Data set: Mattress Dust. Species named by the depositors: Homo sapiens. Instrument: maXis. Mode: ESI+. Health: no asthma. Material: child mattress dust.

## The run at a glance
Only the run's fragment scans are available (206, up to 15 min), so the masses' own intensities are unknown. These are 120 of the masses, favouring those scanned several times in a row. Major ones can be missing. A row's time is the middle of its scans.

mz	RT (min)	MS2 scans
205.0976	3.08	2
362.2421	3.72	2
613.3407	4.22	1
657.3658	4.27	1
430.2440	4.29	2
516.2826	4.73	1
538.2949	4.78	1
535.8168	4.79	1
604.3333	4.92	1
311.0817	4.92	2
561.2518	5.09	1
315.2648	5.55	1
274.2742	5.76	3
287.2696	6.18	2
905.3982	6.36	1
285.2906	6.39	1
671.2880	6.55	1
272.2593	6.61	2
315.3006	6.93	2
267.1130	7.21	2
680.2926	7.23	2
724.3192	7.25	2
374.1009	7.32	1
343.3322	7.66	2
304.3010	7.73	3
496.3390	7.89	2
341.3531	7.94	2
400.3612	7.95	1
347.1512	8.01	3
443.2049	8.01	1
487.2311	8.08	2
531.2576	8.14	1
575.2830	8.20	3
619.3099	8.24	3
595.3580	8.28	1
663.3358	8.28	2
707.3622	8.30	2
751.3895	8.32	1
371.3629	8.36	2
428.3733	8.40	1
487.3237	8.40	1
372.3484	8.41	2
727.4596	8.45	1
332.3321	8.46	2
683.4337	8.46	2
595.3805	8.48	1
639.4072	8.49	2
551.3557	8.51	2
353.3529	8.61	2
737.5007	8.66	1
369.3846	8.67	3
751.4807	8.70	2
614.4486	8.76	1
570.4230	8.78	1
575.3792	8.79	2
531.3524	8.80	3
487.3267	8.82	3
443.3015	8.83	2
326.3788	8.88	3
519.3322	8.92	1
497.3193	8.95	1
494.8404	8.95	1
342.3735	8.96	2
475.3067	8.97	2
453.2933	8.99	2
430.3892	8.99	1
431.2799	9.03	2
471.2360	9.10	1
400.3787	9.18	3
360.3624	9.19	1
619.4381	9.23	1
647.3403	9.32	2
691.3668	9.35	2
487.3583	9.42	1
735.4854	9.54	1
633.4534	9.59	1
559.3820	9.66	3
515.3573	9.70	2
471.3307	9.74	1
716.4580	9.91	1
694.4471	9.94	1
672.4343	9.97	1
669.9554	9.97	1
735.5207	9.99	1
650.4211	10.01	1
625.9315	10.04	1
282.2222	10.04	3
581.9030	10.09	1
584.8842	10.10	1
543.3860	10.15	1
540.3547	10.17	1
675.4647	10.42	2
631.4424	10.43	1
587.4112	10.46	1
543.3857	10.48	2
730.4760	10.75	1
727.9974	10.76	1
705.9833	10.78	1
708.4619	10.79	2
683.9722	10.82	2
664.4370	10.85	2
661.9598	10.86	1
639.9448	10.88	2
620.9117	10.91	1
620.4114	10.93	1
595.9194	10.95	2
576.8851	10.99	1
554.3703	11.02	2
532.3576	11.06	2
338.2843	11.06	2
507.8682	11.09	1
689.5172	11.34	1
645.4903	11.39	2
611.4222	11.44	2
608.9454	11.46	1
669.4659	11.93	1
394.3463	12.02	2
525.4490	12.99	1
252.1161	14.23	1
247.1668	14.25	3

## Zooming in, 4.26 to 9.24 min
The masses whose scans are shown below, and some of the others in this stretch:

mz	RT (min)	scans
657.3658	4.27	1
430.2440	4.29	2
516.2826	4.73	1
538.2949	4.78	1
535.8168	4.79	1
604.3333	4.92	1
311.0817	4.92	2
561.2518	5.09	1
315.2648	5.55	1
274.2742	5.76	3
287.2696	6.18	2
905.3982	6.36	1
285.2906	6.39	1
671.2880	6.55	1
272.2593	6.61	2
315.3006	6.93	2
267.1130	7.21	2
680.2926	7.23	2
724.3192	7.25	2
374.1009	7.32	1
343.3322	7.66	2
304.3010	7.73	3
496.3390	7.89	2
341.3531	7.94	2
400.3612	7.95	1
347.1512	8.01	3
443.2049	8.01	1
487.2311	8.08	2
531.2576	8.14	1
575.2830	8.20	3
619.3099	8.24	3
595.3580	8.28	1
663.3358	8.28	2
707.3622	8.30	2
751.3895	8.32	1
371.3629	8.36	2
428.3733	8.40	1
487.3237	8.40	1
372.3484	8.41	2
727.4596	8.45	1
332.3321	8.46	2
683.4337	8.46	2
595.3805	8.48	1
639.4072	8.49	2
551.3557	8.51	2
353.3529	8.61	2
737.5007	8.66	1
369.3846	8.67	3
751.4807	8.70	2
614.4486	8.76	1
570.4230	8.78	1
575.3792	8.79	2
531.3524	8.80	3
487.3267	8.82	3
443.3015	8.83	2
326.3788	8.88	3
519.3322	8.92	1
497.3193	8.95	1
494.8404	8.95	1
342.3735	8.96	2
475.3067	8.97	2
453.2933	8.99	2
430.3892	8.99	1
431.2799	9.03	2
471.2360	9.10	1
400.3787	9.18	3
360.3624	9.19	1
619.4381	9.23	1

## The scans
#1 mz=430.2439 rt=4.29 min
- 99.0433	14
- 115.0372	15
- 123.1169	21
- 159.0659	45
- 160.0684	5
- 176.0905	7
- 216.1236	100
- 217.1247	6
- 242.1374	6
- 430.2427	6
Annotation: [M+H]+ of C21H35NO8, probably COC(=O)CCC(=O)OCCN1C(C)(C)CC(OC(=O)CCC(=O)OC)CC1(C)C. Estimated probability 0.78.
Annotated peaks:
  99.0433 C5H7O2+
  115.0372 C5H7O3+ (piece *C(=O)CCC(=O)OC)
  123.1169 C9H15+
  159.0659 C7H11O4+ (piece *CCOC(=O)CCC(=O)OC)
  176.0905 C7H14NO4+
  216.1236 C10H18NO4+
  242.1374 C12H20NO4+
  430.2427 C21H36NO8+ (precursor)
Structure candidates for C21H35NO8 [M+H]+, most likely first:
  COC(=O)CCC(=O)OCCN1C(C)(C)CC(OC(=O)CCC(=O)OC)CC1(C)C (0.78)
  not listed (0.22)

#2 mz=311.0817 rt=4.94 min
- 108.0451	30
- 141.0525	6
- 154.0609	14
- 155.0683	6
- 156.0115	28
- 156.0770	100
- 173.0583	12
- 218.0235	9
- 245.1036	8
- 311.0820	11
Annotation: [M+H]+ of C12H14N4O4S, probably Sulfadimethoxine, COc1cc(NS(=O)(=O)c2ccc(N)cc2)nc(OC)n1. Estimated probability 0.78. Likely class: Benzene and substituted derivatives.
Annotated peaks:
  108.0451 C6H6NO+
  154.0609 C6H8N3O2+ (piece *Nc1cc(OC)nc(OC)n1)
  156.0115 C6H6NO2S+ (piece *S(=O)(=O)c1ccc(N)cc1)
  156.0770 C6H10N3O2+ (piece *Nc1cc(OC)nc(OC)n1)
  218.0235 C6H8N3O4S+ (piece *S(=O)(=O)Nc1cc(OC)nc(OC)n1)
  245.1036 C12H13N4O2+ loss of H2O2S
  311.0820 C12H15N4O4S+ (precursor)
Structure candidates for C12H14N4O4S [M+H]+, most likely first:
  Sulfadimethoxine, COc1cc(NS(=O)(=O)c2ccc(N)cc2)nc(OC)n1 (0.78)
  sulphamoprine, COc1cc(OC)nc(NS(=O)(=O)c2ccc(N)cc2)n1 (0.09)
  Sulfadoxine, COc1ncnc(NS(=O)(=O)c2ccc(N)cc2)c1OC (0.05)
  not listed (0.08)

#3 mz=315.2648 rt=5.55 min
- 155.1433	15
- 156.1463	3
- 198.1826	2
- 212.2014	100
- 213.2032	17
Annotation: [M+H]+ of C17H34N2O3; best candidate, uncertain: 2-[3-(decanoylamino)propyl-dimethylazaniumyl]acetate, CCCCCCCCCC(=O)NCCC[N+](C)(C)CC(=O)[O-]. Estimated probability 0.54.
Annotated peaks:
  155.1433 C10H19O+
  212.2014 C13H26NO+
Structure candidates for C17H34N2O3 [M+H]+, most likely first:
  2-[3-(decanoylamino)propyl-dimethylazaniumyl]acetate, CCCCCCCCCC(=O)NCCC[N+](C)(C)CC(=O)[O-] (0.54)
  not listed (0.46)

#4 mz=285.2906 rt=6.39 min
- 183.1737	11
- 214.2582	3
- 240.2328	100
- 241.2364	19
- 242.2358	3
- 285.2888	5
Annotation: Likely N-[3-(Dimethylamino)propyl]dodecanamide, CCCCCCCCCCCC(=O)NCCCN(C)C or a close isomer (C17H36N2O, [M+H]+). Estimated probability 0.90. Likely class: Fatty Acyls.
Annotated peaks:
  183.1737 C12H23O+
  240.2328 C15H30NO+ loss of C2H7N
  285.2888 C17H37N2O+ (precursor)

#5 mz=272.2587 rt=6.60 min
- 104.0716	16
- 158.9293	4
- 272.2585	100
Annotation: Tentative composition C16H34NO2+. Estimated probability 0.90.
Annotated peaks:
  104.0716 C4H10NO2+
  272.2585 C16H34NO2+ (precursor)
Structure candidates for C16H33NO2 [M+H]+, most likely first:
  2-(Dodecyldimethylammonio)acetate, CCCCCCCCCCCC[N+](C)(C)CC(=O)[O-] (0.14)
  not listed (0.86)

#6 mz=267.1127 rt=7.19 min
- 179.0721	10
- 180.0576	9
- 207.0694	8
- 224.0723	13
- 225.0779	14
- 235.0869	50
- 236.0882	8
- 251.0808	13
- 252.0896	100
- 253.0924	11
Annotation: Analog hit: 1-(Methylamino)-4-(2-hydroxyethylamino)anthraquinone | CNc1ccc(NCCO)c2c1C(=O)c1ccccc1C2=O | [M+H]+ | delta -30.0106 | -CH2O. Formula C16H14N2O2, [M+H]+. The formula is firmer than the structure.
Annotated peaks:
  224.0723 C14H10NO2+ loss of C2H5N
  235.0869 C15H11N2O+ loss of CH4O
  251.0808 C15H11N2O2+ loss of CH4

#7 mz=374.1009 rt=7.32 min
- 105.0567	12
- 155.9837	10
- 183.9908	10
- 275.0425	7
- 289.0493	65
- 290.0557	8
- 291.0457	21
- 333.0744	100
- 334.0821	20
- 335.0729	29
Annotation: Tentative composition C17H17ClN5O3+. Estimated probability 0.76.
Annotated peaks:
  155.9837 C6H3ClNO2+
  183.9908 C6H3ClN3O2+
  289.0493 C13H10ClN4O2+ loss of C4H7NO
  290.0557 C15H13ClNO3+ loss of C2H4N4
  291.0457 C16H8ClN4+
  333.0744 C15H14ClN4O3+ loss of C2H3N

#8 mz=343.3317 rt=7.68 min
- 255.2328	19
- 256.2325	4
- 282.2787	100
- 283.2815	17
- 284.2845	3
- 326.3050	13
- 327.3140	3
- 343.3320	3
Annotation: Ion C20H43N2O2+, likely [M+H]+ of C20H42N2O2; structure open. Estimated probability 0.99.
Annotated peaks:
  255.2328 C16H31O2+ loss of C4H12N2
  282.2787 C18H36NO+ loss of C2H7NO
  326.3050 C20H40NO2+ loss of NH3
  343.3320 C20H43N2O2+ (precursor)

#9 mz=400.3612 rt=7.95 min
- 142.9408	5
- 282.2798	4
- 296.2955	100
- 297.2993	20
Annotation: Likely pendecamaine, CCCCCCCCCCCCCCCC(=O)NCCC[N+](C)(C)CC(=O)[O-] or a close isomer (C23H46N2O3, [M+H]+). The selected precursor is its M+1 isotope peak. Estimated probability 0.76.

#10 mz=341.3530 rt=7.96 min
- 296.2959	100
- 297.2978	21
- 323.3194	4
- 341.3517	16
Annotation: Tentative composition C21H45N2O+. Estimated probability 0.86. Likely class: Fatty Acyls.
Annotated peaks:
  296.2959 C19H38NO+ loss of C2H7N
  341.3517 C21H45N2O+ (precursor)
Structure candidates for C21H44N2O [M+H]+, most likely first:
  N-[3-(dimethylamino)propyl]hexadecanamide, CCCCCCCCCCCCCCCC(=O)NCCCN(C)C (0.38)
  N-[2-(dimethylamino)ethyl]heptadecanamide, CCCCCCCCCCCCCCCCC(=O)NCCN(C)C (0.16)
  N-[2-(dimethylamino)ethyl]-N-methylhexadecanamide, CCCCCCCCCCCCCCCC(=O)N(C)CCN(C)C (0.07)
  not listed (0.39)

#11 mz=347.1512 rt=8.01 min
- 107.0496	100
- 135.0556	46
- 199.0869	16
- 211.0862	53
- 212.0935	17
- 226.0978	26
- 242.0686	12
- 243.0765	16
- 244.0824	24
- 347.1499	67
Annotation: [M+H]+ of C20H18N4O2; a weak lead is Cc1cc(O)ccc1N=Nc1ccc(N=Nc2ccc(O)cc2C)cc1 or something close to it. Estimated probability 0.50.
Annotated peaks:
  107.0496 C7H7O+
  135.0556 C7H7N2O+
  199.0869 C12H11N2O+
  211.0862 C13H11N2O+
  226.0978 C13H12N3O+
  347.1499 C20H19N4O2+ (precursor)
Structure candidates for C20H18N4O2 [M+H]+, most likely first:
  Cc1cc(O)ccc1N=Nc1ccc(N=Nc2ccc(O)cc2C)cc1 (0.36)
  Cc1cc(N=Nc2ccc(N=Nc3ccc(O)cc3C)cc2)ccc1O (0.03)
  not listed (0.61)

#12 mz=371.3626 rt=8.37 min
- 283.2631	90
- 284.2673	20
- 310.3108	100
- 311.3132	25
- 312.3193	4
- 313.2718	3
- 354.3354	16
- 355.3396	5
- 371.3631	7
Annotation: Ion C22H47N2O2+, likely [M+H]+ of C22H46N2O2; structure open. Estimated probability 0.97.
Annotated peaks:
  283.2631 C18H35O2+ loss of C4H12N2
  310.3108 C20H40NO+ loss of C2H7NO
  354.3354 C22H44NO2+ loss of NH3
  371.3631 C22H47N2O2+ (precursor)

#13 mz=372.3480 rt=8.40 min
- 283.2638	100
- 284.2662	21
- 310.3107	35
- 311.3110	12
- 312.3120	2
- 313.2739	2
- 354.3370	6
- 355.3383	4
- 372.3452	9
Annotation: Ion C22H46NO3+, likely [M+H]+ of C22H45NO3; structure open. Estimated probability 0.82.
Annotated peaks:
  283.2638 C18H35O2+ loss of C4H11NO
  310.3107 C20H40NO+ loss of C2H6O2
  354.3370 C22H44NO2+ loss of H2O
  372.3452 C22H46NO3+ (precursor)
Structure candidates for C22H46NO3 [M]+, most likely first:
  2-hexadecanoyloxyethyl-(2-hydroxyethyl)-dimethylazanium, CCCCCCCCCCCCCCCC(=O)OCC[N+](C)(C)CCO (0.11)
  not listed (0.89)

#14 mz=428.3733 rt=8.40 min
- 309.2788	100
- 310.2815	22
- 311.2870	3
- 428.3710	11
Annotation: [M]+ of C25H50NO4; a weak lead is CCCCCCCCC=CCCCCCCCC(=O)OCC[N+](C)(CCO)CCO or something close to it. Estimated probability 0.59.
Annotated peaks:
  309.2788 C20H37O2+
  428.3710 C25H50NO4+ (precursor)

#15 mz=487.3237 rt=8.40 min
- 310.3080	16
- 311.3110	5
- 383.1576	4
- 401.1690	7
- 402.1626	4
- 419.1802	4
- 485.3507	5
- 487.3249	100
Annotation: Composition C24H48NaO8+; not identified further. A better scan would help confirm this.

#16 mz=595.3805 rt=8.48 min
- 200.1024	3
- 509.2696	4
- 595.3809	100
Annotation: Tentative composition C33H55O9+. A better scan would help confirm this. Estimated probability 0.77.
Annotated peaks:
  509.2696 C27H41O9+ loss of C6H14
  595.3809 C33H55O9+ (precursor)
Structure candidates for C33H54O9 [M+H]+, most likely first:
  CC(C)CCC(O)C(C)C1C(OC2OC(CO)C(O)C(O)C2O)CC2C3CC=C4CC(O)CCC4(C)C3CC(=O)C21C (0.16)
  not listed (0.84)

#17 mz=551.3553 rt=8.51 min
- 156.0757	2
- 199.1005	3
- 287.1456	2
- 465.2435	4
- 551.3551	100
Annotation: Tentative composition C31H51O8+. A better scan would help confirm this. Estimated probability 0.82.
Annotated peaks:
  465.2435 C25H37O8+ loss of C6H14
  551.3551 C31H51O8+ (precursor)

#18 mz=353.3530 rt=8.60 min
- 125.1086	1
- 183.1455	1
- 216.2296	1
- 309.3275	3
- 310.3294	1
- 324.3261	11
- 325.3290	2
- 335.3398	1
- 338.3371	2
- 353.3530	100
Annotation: Ion C22H45N2O+, likely [M+H]+ of C22H44N2O; structure open. Estimated probability 0.76.
Annotated peaks:
  125.1086 C7H13N2+
  216.2296 C13H30NO+
  309.3275 C20H41N2+ loss of C2H4O
  324.3261 C21H42NO+ loss of CH3N
  335.3398 C22H43N2+ loss of H2O
  353.3530 C22H45N2O+ (precursor)
Structure candidates, most likely first:
  2-(2-heptadecyl-4,5-dihydroimidazol-1-yl)ethanol, CCCCCCCCCCCCCCCCCC1=NCCN1CCO as [M+H]+ (0.43)
  CCCCCCCCCCCCCCCC1=NCC[N+]1(CC)CCO as [M]+ (0.04)
  not listed (0.53)

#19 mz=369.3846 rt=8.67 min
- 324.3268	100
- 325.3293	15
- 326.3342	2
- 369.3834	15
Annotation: Likely Stearamidopropyl dimethylamine, CCCCCCCCCCCCCCCCCC(=O)NCCCN(C)C or a close isomer (C23H48N2O, [M+H]+). Estimated probability 0.80.
Annotated peaks:
  324.3268 C21H42NO+ loss of C2H7N
  369.3834 C23H49N2O+ (precursor)

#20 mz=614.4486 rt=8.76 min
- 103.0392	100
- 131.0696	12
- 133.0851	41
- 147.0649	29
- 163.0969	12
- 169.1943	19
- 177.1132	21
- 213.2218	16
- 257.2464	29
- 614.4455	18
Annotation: Ion C30H64NO11+, likely [M+NH4]+ of C30H60O11; structure open. Estimated probability 0.93. Likely class: Carboxylic acids and derivatives.
Annotated peaks:
  103.0392 C4H7O3+
  131.0696 C6H11O3+
  133.0851 C6H13O3+
  147.0649 C6H11O4+
  163.0969 C7H15O4+
  169.1943 C12H25+
  177.1132 C8H17O4+
  213.2218 C14H29O+
  257.2464 C16H33O2+
  614.4455 C30H64NO11+ (precursor)
Structure candidates for C30H60O11 [M+NH4]+, most likely first:
  CCCCCCCCCCCCOCCOCCOCCOCCOCCOCCOCCOCCOCC(=O)O (0.23)
  CCCCCCCCOCCOCCOCCOCCOCCOCCOCCOCCOCC(=O)OC(C)(C)C (0.19)
  not listed (0.58)

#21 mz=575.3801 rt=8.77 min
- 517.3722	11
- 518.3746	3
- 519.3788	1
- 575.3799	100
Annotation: Ion C28H56NaO10+, likely [M+Na]+ of C28H56O10; structure open. Another ion of the same compound would help confirm this. Estimated probability 0.92.

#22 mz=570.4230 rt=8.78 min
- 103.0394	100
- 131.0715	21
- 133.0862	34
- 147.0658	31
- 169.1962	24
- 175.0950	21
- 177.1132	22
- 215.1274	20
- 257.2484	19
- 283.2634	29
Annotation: Elutes with scan 21, and the two masses fit one molecule, C28H56O10, as [M+Na]+ there and [M+NH4]+ here. The ion is then C28H60NO10+.
Annotated peaks:
  103.0394 C4H7O3+
  131.0715 C6H11O3+
  133.0862 C6H13O3+
  147.0658 C6H11O4+
  169.1962 C12H25+
  175.0950 C8H15O4+
  177.1132 C8H17O4+
  215.1274 C11H19O4+
  257.2484 C16H33O2+
  283.2634 C18H35O2+
Structure candidates for C28H56O10 [M+NH4]+, most likely first:
  CCCCCCCCOCCOCCOCCOCCOCCOCCOCCOCC(=O)OC(C)(C)C (0.06)
  CCCCCCCCCCCCOCCOCCOCCOCCOCCOCCOCCOCC(=O)O (0.06)
  CCCCCCCCCCCCOC(=O)COCCOCCOCCOCCOCCOCCOCCO (in silico) (0.03)
  not listed (0.85)

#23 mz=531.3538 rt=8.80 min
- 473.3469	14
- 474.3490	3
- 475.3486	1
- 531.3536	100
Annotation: [M+Na]+ of C26H52O9; a weak lead is CCCCCCCCCCCCOCCOCCOCCOCCOCCOCCOCC(=O)O or something close to it. A better scan would help confirm this. Estimated probability 0.64.

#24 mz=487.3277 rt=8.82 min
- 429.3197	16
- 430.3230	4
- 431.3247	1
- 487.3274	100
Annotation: Likely 3,6,9,12,15,18-Hexaoxatriacontanoic acid, CCCCCCCCCCCCOCCOCCOCCOCCOCCOCC(=O)O or a close isomer (C24H48O8, [M+Na]+). Estimated probability 0.75. Likely class: Carboxylic acids and derivatives.

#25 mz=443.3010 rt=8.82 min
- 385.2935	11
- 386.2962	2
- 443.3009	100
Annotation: Tentative composition C22H44NaO7+. Estimated probability 0.77.
Structure candidates for C22H44O7 [M+Na]+, most likely first:
  3,6,9,12,15-Pentaoxaheptacosanoicacid, CCCCCCCCCCCCOCCOCCOCCOCCOCC(=O)O (0.22)
  not listed (0.78)

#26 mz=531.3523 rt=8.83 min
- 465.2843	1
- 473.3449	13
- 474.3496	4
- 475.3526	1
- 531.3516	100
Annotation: [M+Na]+ of C26H52O9; a weak lead is CCCCCCCCCCCCOCCOCCOCCOCCOCCOCCOCC(=O)O or something close to it. Estimated probability 0.63. Likely class: Carboxylic acids and derivatives. A better scan would help confirm this.

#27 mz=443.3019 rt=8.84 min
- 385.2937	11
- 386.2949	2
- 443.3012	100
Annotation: Tentative composition C22H44NaO7+. Estimated probability 0.77. Likely class: Carboxylic acids and derivatives.
Structure candidates for C22H44O7 [M+Na]+, most likely first:
  3,6,9,12,15-Pentaoxaheptacosanoicacid, CCCCCCCCCCCCOCCOCCOCCOCCOCC(=O)O (0.22)
  not listed (0.78)

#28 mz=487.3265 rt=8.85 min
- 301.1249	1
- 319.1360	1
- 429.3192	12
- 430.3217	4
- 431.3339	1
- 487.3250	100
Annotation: Likely 3,6,9,12,15,18-Hexaoxatriacontanoic acid, CCCCCCCCCCCCOCCOCCOCCOCCOCCOCC(=O)O or a close isomer (C24H48O8, [M+Na]+). A better scan would help confirm this. Estimated probability 0.70.
Annotated peaks:
  301.1249 C12H22NaO7+
  319.1360 C12H24NaO8+
  487.3250 C24H48NaO8+ (precursor)

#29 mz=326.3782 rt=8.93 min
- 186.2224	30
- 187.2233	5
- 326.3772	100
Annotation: Didecyl-dimethylammonium, CCCCCCCCCC[N+](C)(C)CCCCCCCCCC or a close isomer (C22H48N, [M]+). Estimated probability 0.96. Likely class: Organonitrogen compounds.
Annotated peaks:
  186.2224 C12H28N+
  326.3772 C22H48N+ (precursor)

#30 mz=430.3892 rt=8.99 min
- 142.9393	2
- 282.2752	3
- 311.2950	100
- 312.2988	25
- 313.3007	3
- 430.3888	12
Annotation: [M]+ of C25H52NO4; a weak lead is bis(2-hydroxyethyl)-methyl-(2-octadecanoyloxyethyl)azanium, CCCCCCCCCCCCCCCCCC(=O)OCC[N+](C)(CCO)CCO or something close to it. Estimated probability 0.62.
Annotated peaks:
  311.2950 C20H39O2+
  430.3888 C25H52NO4+ (precursor)

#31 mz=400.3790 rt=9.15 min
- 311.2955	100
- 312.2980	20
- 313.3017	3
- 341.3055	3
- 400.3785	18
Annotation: [M]+ of C24H50NO3; a weak lead is 2-hydroxyethyl-dimethyl-(2-octadecanoyloxyethyl)azanium, CCCCCCCCCCCCCCCCCC(=O)OCC[N+](C)(C)CCO or something close to it. Estimated probability 0.59.
Annotated peaks:
  311.2955 C20H39O2+ loss of C4H11NO
  400.3785 C24H50NO3+ (precursor)

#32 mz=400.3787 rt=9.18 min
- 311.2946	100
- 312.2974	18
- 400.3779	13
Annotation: [M]+ of C24H50NO3; a weak lead is 2-hydroxyethyl-dimethyl-(2-octadecanoyloxyethyl)azanium, CCCCCCCCCCCCCCCCCC(=O)OCC[N+](C)(C)CCO or something close to it. Estimated probability 0.59.
Annotated peaks:
  311.2946 C20H39O2+ loss of C4H11NO
  400.3779 C24H50NO3+ (precursor)

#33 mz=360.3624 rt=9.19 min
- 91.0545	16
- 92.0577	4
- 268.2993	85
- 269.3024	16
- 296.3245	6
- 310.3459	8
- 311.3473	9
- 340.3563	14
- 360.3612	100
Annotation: Likely Cetalkonium, CCCCCCCCCCCCCCCC[N+](C)(C)Cc1ccccc1 or a close isomer (C25H46N, [M]+). Estimated probability 0.82.
Annotated peaks:
  91.0545 C7H7+
  268.2993 C18H38N+ loss of C7H8
  310.3459 C21H44N+ loss of C4H2
  360.3612 C25H46N+ (precursor)

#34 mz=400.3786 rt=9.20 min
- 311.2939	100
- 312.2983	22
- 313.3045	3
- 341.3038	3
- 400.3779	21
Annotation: [M]+ of C24H50NO3; a weak lead is 2-hydroxyethyl-dimethyl-(2-octadecanoyloxyethyl)azanium, CCCCCCCCCCCCCCCCCC(=O)OCC[N+](C)(C)CCO or something close to it. Estimated probability 0.59.
Annotated peaks:
  311.2939 C20H39O2+ loss of C4H11NO
  400.3779 C24H50NO3+ (precursor)

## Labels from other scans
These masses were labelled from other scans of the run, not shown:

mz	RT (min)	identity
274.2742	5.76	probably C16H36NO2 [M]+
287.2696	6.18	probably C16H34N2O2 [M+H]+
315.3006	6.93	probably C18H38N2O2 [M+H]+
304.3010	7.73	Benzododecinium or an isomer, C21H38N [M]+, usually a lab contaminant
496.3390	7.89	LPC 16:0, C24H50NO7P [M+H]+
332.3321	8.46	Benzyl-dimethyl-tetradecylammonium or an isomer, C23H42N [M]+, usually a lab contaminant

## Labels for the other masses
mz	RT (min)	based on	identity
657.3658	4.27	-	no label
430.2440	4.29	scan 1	likely COC(=O)CCC(=O)OCCN1C(C)(C)CC(OC(=O)CCC(=O)OC)CC1(C)C, C21H35NO8 [M+H]+, usually a lab contaminant
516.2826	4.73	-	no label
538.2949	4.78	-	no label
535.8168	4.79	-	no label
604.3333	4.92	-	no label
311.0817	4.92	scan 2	likely Sulfadimethoxine, C12H14N4O4S [M+H]+, often an added standard
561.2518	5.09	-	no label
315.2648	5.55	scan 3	tentatively 2-[3-(decanoylamino)propyl-dimethylazaniumyl]acetate, C17H34N2O3 [M+H]+, usually a lab contaminant
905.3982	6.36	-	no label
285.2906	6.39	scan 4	likely N-[3-(Dimethylamino)propyl]dodecanamide or an isomer, C17H36N2O [M+H]+, usually a lab contaminant
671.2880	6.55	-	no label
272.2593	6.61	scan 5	tentatively C16H34NO2+
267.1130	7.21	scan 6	probably C16H14N2O2 [M+H]+
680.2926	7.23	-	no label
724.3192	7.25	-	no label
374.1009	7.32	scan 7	tentatively C17H17ClN5O3+
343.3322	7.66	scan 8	probably C20H42N2O2 [M+H]+
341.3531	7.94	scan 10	tentatively C21H45N2O+
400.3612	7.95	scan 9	perhaps an isotope peak of C23H47N2O3+
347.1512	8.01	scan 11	tentatively Cc1cc(O)ccc1N=Nc1ccc(N=Nc2ccc(O)cc2C)cc1 or an isomer, C20H18N4O2 [M+H]+
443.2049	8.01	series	likely a PEG-type polymer or detergent, in a series 44.026 Da apart in neutral mass
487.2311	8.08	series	likely a PEG-type polymer or detergent, in a series 44.026 Da apart in neutral mass
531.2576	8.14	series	likely a PEG-type polymer or detergent, in a series 44.026 Da apart in neutral mass
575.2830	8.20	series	likely a PEG-type polymer or detergent, in a series 44.026 Da apart in neutral mass
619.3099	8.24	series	likely a PEG-type polymer or detergent, in a series 44.026 Da apart in neutral mass
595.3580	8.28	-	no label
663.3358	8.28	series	likely a PEG-type polymer or detergent, in a series 44.026 Da apart in neutral mass
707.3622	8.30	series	likely a PEG-type polymer or detergent, in a series 44.026 Da apart in neutral mass
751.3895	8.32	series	likely a PEG-type polymer or detergent, in a series 44.026 Da apart in neutral mass
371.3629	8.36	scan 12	probably C22H46N2O2 [M+H]+
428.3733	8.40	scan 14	tentatively CCCCCCCCC=CCCCCCCCC(=O)OCC[N+](C)(CCO)CCO or an isomer, C25H50NO4 [M]+, usually a lab contaminant
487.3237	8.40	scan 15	probably C24H48NaO8+
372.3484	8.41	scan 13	probably C22H45NO3 [M+H]+
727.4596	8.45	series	likely a PEG-type polymer or detergent, in a series 44.026 Da apart in neutral mass
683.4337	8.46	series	likely a PEG-type polymer or detergent, in a series 44.026 Da apart in neutral mass
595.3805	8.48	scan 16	tentatively C33H55O9+, in a PEG-type series, so probably a contaminant
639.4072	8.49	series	likely a PEG-type polymer or detergent, in a series 44.026 Da apart in neutral mass
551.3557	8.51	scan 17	tentatively C31H51O8+, in a PEG-type series, so probably a contaminant
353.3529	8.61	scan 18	probably C22H44N2O [M+H]+
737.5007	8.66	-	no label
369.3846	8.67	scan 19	likely Stearamidopropyl dimethylamine or an isomer, C23H48N2O [M+H]+, usually a lab contaminant
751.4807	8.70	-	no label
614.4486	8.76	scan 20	probably C30H60O11 [M+NH4]+
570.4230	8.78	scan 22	probably C28H56O10 [M+NH4]+
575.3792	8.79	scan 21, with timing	probably [M+Na]+ of the molecule that gives 570.4230 (C28H56O10)
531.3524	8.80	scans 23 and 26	tentatively CCCCCCCCCCCCOCCOCCOCCOCCOCCOCCOCC(=O)O or an isomer, C26H52O9 [M+Na]+, usually a lab contaminant
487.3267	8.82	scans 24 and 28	likely 3,6,9,12,15,18-Hexaoxatriacontanoic acid or an isomer, C24H48O8 [M+Na]+, usually a lab contaminant
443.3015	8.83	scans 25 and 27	tentatively C22H44NaO7+
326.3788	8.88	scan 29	Didecyl-dimethylammonium or an isomer, C22H48N [M]+, usually a lab contaminant
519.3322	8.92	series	likely a PEG-type polymer or detergent, in a series 44.026 Da apart in neutral mass
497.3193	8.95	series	likely a PEG-type polymer or detergent, in a series 44.026 Da apart in neutral mass
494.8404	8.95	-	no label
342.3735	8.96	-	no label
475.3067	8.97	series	likely a PEG-type polymer or detergent, in a series 44.026 Da apart in neutral mass
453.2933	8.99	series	likely a PEG-type polymer or detergent, in a series 44.026 Da apart in neutral mass
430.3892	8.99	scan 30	tentatively bis(2-hydroxyethyl)-methyl-(2-octadecanoyloxyethyl)azanium or an isomer, C25H52NO4 [M]+, usually a lab contaminant
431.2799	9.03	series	likely a PEG-type polymer or detergent, in a series 44.026 Da apart in neutral mass
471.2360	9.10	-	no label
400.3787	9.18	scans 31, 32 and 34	tentatively 2-hydroxyethyl-dimethyl-(2-octadecanoyloxyethyl)azanium or an isomer, C24H50NO3 [M]+, usually a lab contaminant
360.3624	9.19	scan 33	likely Cetalkonium or an isomer, C25H46N [M]+, usually a lab contaminant
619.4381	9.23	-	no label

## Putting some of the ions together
- At 8.78 min, 2 masses probably come from one molecule, C28H56O10: 570.4230 [M+NH4]+ and 575.3792 [M+Na]+.